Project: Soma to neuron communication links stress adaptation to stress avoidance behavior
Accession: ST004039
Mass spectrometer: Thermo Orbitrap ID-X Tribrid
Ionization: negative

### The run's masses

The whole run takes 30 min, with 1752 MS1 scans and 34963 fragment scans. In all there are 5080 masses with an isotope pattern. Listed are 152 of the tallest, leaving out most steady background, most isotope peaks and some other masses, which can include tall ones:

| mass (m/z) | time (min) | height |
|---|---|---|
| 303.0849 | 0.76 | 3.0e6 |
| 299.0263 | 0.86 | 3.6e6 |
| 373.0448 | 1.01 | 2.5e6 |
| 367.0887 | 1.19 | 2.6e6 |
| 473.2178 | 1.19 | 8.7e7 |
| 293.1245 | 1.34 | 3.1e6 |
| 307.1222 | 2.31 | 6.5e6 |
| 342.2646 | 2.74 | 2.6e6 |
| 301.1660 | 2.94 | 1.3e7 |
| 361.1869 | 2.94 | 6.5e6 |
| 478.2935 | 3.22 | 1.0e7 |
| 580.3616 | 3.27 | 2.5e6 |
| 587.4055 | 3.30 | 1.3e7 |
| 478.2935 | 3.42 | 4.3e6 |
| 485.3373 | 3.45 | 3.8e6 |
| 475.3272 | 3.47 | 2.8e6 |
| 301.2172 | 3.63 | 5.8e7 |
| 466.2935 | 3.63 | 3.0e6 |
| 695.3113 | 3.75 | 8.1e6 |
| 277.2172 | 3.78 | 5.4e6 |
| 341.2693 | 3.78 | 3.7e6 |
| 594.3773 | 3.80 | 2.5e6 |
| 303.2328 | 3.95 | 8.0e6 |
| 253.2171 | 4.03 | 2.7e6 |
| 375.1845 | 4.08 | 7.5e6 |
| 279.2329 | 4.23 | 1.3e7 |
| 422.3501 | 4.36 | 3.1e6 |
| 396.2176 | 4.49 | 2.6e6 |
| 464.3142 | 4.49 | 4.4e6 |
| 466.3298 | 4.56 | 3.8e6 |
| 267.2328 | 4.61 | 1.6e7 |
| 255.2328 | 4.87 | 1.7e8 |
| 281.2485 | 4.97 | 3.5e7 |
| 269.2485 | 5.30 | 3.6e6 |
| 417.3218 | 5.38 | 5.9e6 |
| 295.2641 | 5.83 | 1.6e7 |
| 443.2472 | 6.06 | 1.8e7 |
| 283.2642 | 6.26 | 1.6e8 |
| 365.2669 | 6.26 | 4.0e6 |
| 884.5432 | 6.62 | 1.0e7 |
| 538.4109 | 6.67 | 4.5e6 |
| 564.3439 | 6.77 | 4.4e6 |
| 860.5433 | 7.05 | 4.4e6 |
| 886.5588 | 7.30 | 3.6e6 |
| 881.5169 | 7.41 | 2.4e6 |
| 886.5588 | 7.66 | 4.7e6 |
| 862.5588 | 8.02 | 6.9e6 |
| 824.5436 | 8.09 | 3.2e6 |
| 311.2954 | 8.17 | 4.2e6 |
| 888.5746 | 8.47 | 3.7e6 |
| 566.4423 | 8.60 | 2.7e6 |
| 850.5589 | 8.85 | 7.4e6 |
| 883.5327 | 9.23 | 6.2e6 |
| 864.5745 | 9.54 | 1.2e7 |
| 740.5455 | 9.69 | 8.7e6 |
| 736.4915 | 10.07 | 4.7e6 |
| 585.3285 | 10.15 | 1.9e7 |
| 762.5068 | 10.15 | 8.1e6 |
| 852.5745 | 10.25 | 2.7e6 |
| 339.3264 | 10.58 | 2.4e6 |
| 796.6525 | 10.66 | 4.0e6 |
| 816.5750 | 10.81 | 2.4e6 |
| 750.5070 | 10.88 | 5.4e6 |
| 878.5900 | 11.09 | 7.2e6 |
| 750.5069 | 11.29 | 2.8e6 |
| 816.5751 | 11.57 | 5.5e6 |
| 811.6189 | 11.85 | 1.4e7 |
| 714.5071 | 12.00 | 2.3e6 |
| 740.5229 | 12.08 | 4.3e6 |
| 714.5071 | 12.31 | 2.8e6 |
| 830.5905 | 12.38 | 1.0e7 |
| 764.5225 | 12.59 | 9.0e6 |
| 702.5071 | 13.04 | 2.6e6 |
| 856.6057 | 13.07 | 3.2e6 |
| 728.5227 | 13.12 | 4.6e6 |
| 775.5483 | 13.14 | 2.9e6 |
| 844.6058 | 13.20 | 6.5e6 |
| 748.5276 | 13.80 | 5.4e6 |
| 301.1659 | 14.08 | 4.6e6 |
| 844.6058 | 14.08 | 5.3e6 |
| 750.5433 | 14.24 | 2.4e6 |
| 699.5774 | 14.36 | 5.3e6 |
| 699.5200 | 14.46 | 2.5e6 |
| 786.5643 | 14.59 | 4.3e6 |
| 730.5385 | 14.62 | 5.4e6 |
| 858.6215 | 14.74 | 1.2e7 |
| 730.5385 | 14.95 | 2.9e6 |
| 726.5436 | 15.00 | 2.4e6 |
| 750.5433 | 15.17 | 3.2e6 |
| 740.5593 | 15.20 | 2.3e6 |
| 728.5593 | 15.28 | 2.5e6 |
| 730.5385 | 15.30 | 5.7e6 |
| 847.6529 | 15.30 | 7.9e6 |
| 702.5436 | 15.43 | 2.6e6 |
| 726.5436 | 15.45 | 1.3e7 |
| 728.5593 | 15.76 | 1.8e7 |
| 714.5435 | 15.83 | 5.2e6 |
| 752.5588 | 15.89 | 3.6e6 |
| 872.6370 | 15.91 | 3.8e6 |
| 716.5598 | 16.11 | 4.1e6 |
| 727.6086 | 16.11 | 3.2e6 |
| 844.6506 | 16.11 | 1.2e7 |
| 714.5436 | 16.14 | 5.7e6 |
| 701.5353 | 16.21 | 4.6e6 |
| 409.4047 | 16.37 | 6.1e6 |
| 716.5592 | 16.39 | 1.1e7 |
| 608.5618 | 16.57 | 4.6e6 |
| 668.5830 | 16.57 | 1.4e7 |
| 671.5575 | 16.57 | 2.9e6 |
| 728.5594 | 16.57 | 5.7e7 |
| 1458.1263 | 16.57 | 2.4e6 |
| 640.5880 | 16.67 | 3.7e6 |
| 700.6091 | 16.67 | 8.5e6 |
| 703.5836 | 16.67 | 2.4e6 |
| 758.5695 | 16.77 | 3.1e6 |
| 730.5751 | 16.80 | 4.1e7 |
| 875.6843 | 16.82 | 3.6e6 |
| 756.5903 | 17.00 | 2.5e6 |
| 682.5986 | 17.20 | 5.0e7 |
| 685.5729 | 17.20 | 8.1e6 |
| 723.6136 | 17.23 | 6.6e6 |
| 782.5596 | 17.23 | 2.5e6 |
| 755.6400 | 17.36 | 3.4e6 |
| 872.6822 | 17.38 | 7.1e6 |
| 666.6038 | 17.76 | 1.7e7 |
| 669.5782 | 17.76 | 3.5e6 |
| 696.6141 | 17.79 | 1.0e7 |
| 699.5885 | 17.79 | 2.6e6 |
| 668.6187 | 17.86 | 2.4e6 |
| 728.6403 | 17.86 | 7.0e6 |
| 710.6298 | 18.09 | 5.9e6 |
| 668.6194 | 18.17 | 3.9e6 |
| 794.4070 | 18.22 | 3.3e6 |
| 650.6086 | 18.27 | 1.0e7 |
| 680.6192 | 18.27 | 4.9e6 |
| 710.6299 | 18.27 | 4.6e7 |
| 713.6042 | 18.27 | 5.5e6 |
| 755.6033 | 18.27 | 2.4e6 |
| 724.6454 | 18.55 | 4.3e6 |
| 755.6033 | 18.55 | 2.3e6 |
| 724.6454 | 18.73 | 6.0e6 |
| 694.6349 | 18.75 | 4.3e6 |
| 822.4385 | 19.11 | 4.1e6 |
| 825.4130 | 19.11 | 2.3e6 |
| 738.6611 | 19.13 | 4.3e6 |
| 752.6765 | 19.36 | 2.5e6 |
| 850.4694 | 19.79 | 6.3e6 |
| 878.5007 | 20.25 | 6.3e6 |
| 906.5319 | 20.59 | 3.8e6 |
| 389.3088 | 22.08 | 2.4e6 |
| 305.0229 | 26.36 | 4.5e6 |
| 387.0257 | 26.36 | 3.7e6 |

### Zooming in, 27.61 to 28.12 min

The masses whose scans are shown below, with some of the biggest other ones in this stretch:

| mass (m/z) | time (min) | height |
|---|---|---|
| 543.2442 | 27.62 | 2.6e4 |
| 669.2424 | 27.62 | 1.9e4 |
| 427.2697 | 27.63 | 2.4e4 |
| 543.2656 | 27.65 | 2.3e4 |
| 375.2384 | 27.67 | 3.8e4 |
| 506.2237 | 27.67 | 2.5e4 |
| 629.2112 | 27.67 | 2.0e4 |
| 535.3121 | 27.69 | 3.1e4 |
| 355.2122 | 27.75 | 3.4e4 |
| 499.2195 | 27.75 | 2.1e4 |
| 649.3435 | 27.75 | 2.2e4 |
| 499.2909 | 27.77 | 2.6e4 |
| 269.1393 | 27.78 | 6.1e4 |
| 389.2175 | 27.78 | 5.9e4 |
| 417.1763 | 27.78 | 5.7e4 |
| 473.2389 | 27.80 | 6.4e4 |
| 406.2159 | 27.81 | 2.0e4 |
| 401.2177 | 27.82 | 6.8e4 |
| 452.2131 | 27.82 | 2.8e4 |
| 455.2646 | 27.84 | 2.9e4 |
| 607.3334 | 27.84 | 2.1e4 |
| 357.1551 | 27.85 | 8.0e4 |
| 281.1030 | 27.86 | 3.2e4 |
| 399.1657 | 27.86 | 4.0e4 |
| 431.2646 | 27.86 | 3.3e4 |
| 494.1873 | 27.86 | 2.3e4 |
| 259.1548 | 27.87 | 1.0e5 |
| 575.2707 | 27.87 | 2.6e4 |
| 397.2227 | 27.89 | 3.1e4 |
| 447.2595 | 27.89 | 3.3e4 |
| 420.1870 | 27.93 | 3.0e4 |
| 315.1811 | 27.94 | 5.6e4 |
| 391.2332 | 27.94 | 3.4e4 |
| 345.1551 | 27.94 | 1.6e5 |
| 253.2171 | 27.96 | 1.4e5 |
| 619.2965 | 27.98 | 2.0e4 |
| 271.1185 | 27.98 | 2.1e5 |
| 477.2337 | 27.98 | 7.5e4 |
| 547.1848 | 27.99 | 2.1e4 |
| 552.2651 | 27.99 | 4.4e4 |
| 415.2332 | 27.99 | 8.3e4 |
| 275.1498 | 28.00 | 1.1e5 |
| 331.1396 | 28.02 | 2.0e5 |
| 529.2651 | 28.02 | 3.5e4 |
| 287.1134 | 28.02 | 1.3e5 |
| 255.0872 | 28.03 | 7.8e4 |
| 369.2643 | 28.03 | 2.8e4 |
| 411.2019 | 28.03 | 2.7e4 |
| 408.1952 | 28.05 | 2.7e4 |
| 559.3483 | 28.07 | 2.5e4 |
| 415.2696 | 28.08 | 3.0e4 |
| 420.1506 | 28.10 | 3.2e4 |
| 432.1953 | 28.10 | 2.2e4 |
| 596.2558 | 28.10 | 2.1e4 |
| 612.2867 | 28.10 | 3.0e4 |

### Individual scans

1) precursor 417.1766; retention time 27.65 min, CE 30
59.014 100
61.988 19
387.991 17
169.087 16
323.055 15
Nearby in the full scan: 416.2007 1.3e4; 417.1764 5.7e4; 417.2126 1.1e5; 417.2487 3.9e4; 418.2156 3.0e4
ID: Composition C19H29O10-; not identified further. This scan alone may not settle the call. The spectrum may be mixed.
Peak formulas, by exact mass:
  169.087 C9H13O3-
  59.014 C2H3O2-

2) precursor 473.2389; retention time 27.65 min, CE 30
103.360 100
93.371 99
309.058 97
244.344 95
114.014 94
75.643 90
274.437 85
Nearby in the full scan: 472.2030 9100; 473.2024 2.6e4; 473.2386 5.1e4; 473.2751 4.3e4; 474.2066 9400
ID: Tentative composition C23H37O10-. This ion alone may not settle the call. Much of the strong signal is not assigned to this ion. The spectrum may be mixed.

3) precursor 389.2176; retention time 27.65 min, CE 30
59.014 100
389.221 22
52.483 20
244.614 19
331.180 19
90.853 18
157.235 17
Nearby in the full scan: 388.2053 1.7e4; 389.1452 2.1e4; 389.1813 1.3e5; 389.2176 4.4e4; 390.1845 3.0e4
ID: Composition C19H33O8-; not identified further. This scan alone may not settle the call. The spectrum may be mixed.
Peak formulas, by exact mass:
  389.221 precursor
  59.014 C2H3O2-

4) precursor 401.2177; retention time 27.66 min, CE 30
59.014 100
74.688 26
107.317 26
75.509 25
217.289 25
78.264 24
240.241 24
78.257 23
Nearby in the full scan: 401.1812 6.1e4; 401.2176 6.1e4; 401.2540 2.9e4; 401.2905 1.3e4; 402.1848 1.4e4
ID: Composition C20H33O8-; not identified further. This scan alone may not settle the call. Much of the strong signal is not assigned to this ion. The spectrum may be mixed.

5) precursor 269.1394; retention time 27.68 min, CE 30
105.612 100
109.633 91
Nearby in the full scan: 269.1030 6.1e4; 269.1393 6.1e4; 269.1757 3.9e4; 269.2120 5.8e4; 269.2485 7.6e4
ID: Composition C14H21O5-; not identified further. This scan alone may not settle the call. The spectrum may be mixed.

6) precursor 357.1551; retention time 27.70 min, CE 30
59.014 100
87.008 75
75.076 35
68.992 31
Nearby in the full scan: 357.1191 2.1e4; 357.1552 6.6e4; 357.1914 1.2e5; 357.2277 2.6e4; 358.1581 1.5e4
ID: Tentative composition C17H25O8-. The spectrum may be mixed.
Peak formulas, by exact mass:
  87.008 C3H3O3-
  59.014 C2H3O2-

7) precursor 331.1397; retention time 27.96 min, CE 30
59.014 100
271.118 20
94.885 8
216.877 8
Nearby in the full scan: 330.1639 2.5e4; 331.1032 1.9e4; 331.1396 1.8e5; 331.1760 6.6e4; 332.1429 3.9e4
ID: Composition C15H23O8-; not identified further.
Peak formulas, by exact mass:
  271.118 C13H19O6- loss of C2H4O2
  59.014 C2H3O2-

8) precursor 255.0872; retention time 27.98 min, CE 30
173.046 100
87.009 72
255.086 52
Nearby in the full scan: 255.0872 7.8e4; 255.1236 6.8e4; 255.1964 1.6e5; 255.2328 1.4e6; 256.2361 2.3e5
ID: Composition C12H15O6-; not identified further.
Peak formulas, by exact mass:
  255.086 precursor
  173.046 C7H9O5- loss of C5H6O
  87.009 C3H3O3-

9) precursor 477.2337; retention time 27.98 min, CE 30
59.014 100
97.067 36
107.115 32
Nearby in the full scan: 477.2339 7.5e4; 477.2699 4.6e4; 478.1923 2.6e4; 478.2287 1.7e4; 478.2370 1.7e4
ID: Composition C22H37O11-; not identified further.
Peak formulas, by exact mass:
  97.067 C6H9O-
  59.014 C2H3O2-

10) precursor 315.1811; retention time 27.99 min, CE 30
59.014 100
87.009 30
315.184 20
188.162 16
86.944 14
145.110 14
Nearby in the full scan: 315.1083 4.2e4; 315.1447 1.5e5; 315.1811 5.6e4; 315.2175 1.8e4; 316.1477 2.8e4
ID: Composition C16H27O6-; not identified further.
Peak formulas, by exact mass:
  315.184 precursor
  87.009 C3H3O3-
  59.014 C2H3O2-

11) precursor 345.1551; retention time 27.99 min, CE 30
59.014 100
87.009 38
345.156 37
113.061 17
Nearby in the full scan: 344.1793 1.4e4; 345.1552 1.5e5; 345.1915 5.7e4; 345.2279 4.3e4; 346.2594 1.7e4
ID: Composition C16H25O8-; not identified further.
Peak formulas, by exact mass:
  345.156 precursor
  113.061 C6H9O2-
  87.009 C3H3O3-
  59.014 C2H3O2-

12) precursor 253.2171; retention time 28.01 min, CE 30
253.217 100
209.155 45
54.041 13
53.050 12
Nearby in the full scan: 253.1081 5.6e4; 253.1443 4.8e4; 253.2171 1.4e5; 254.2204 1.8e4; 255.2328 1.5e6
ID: Composition C16H29O2-; not identified further.
Peak formulas, by exact mass:
  253.217 precursor
  209.155 C13H21O2- loss of C3H8

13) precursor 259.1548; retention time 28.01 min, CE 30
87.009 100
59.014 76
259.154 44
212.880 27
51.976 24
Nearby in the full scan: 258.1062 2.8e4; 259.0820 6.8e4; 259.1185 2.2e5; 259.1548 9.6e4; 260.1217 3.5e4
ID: Composition C13H23O5-; not identified further.
Peak formulas, by exact mass:
  259.154 precursor
  87.009 C3H3O3-
  59.014 C2H3O2-

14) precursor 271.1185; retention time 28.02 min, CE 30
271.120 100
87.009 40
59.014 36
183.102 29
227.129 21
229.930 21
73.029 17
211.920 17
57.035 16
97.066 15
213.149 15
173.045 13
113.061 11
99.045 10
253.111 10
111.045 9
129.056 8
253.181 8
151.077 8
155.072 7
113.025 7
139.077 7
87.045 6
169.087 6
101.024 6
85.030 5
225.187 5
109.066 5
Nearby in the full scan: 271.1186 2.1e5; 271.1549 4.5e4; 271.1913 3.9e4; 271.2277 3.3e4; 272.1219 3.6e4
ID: Composition C13H19O6-; not identified further.
Peak formulas, by exact mass:
  271.120 precursor
  227.129 C12H19O4- loss of CO2
  183.102 C10H15O3- loss of C3H4O3
  173.045 C7H9O5- loss of C6H10O
  169.087 C9H13O3-
  155.072 C8H11O3-
  151.077 C9H11O2-
  139.077 C8H11O2-
  129.056 C6H9O3-
  113.061 C6H9O2-
  113.025 C5H5O3-
  111.045 C6H7O2-
  109.066 C7H9O-
  101.024 C4H5O3-
  99.045 C5H7O2-
  97.066 C6H9O-
  87.045 C4H7O2-
  87.009 C3H3O3-
  85.030 C4H5O2-
  73.029 C3H5O2-
  59.014 C2H3O2-
  57.035 C3H5O-

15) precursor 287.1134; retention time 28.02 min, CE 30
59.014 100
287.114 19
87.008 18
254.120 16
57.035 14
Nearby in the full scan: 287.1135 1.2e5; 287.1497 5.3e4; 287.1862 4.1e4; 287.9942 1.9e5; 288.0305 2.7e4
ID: Composition C13H19O7-; not identified further.
Peak formulas, by exact mass:
  287.114 precursor
  87.008 C3H3O3-
  59.014 C2H3O2-
  57.035 C3H5O-

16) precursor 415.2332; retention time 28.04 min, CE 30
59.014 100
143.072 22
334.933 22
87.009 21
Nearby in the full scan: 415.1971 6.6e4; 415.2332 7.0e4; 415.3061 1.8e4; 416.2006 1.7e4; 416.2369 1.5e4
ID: Composition C21H35O8-; not identified further.
Peak formulas, by exact mass:
  143.072 C7H11O3-
  87.009 C3H3O3-
  59.014 C2H3O2-

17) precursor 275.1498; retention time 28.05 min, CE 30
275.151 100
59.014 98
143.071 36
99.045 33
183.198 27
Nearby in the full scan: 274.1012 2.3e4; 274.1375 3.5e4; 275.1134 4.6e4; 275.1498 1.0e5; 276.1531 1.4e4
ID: Composition C13H23O6-; not identified further.
Peak formulas, by exact mass:
  275.151 precursor
  143.071 C7H11O3-
  99.045 C5H7O2-
  59.014 C2H3O2-

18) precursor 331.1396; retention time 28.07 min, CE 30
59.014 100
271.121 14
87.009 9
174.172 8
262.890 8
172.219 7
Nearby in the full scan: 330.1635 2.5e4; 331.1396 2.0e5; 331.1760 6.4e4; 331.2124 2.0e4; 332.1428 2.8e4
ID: Composition C15H23O8-; not identified further.
Peak formulas, by exact mass:
  87.009 C3H3O3-
  59.014 C2H3O2-

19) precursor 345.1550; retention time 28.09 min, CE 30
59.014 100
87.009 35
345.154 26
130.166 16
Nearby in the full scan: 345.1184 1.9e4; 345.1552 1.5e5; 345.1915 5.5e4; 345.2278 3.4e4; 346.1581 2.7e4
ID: Composition C16H25O8-; not identified further.
Peak formulas, by exact mass:
  345.154 precursor
  87.009 C3H3O3-
  59.014 C2H3O2-

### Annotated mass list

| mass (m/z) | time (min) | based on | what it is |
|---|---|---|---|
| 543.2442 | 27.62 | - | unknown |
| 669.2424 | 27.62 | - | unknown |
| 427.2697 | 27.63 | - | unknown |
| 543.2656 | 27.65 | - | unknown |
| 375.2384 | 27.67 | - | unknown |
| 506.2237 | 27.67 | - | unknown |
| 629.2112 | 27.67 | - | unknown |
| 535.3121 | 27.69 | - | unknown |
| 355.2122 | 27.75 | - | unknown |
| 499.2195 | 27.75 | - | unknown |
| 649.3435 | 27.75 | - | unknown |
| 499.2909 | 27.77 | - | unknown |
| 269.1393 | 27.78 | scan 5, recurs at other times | probably C14H21O5- (the spectrum may be mixed) (perhaps background, or a peak's tail) |
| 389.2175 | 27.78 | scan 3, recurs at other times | probably C19H33O8- (the spectrum may be mixed) (perhaps background, or a peak's tail) |
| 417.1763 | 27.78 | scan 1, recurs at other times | probably C19H29O10- (the spectrum may be mixed) (perhaps background, or a peak's tail) |
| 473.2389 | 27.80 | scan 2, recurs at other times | tentatively C23H37O10- (the spectrum may be mixed) (perhaps background, or a peak's tail) |
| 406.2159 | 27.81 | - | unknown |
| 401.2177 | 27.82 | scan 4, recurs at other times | probably C20H33O8- (the spectrum may be mixed) (perhaps background, or a peak's tail) |
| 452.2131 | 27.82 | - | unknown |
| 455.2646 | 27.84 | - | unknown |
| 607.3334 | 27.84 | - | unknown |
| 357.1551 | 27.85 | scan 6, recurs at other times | tentatively C17H25O8- (the spectrum may be mixed) (perhaps background, or a peak's tail) |
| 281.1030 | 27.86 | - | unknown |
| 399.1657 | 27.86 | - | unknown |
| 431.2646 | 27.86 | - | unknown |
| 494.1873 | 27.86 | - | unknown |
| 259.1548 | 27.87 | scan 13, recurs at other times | C13H23O5- (perhaps background, or a peak's tail) |
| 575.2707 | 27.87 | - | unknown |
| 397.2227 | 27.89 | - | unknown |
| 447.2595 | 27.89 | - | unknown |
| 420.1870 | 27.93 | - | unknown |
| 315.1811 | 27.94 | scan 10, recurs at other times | C16H27O6- (perhaps background, or a peak's tail) |
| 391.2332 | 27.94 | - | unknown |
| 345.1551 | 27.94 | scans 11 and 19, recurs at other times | C16H25O8- (perhaps background, or a peak's tail) |
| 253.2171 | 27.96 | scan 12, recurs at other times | C16H29O2- (perhaps background, or a peak's tail) |
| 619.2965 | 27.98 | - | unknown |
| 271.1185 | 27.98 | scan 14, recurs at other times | C13H19O6- (perhaps background, or a peak's tail) |
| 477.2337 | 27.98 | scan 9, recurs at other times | C22H37O11- (perhaps background, or a peak's tail) |
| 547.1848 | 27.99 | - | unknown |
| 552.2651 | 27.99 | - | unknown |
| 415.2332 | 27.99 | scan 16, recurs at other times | C21H35O8- (perhaps background, or a peak's tail) |
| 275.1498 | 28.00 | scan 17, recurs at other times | C13H23O6- (perhaps background, or a peak's tail) |
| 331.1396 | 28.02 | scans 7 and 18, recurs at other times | C15H23O8- (perhaps background, or a peak's tail) |
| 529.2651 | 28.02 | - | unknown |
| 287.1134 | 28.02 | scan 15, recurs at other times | C13H19O7- (perhaps background, or a peak's tail) |
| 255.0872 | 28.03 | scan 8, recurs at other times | C12H15O6- (perhaps background, or a peak's tail) |
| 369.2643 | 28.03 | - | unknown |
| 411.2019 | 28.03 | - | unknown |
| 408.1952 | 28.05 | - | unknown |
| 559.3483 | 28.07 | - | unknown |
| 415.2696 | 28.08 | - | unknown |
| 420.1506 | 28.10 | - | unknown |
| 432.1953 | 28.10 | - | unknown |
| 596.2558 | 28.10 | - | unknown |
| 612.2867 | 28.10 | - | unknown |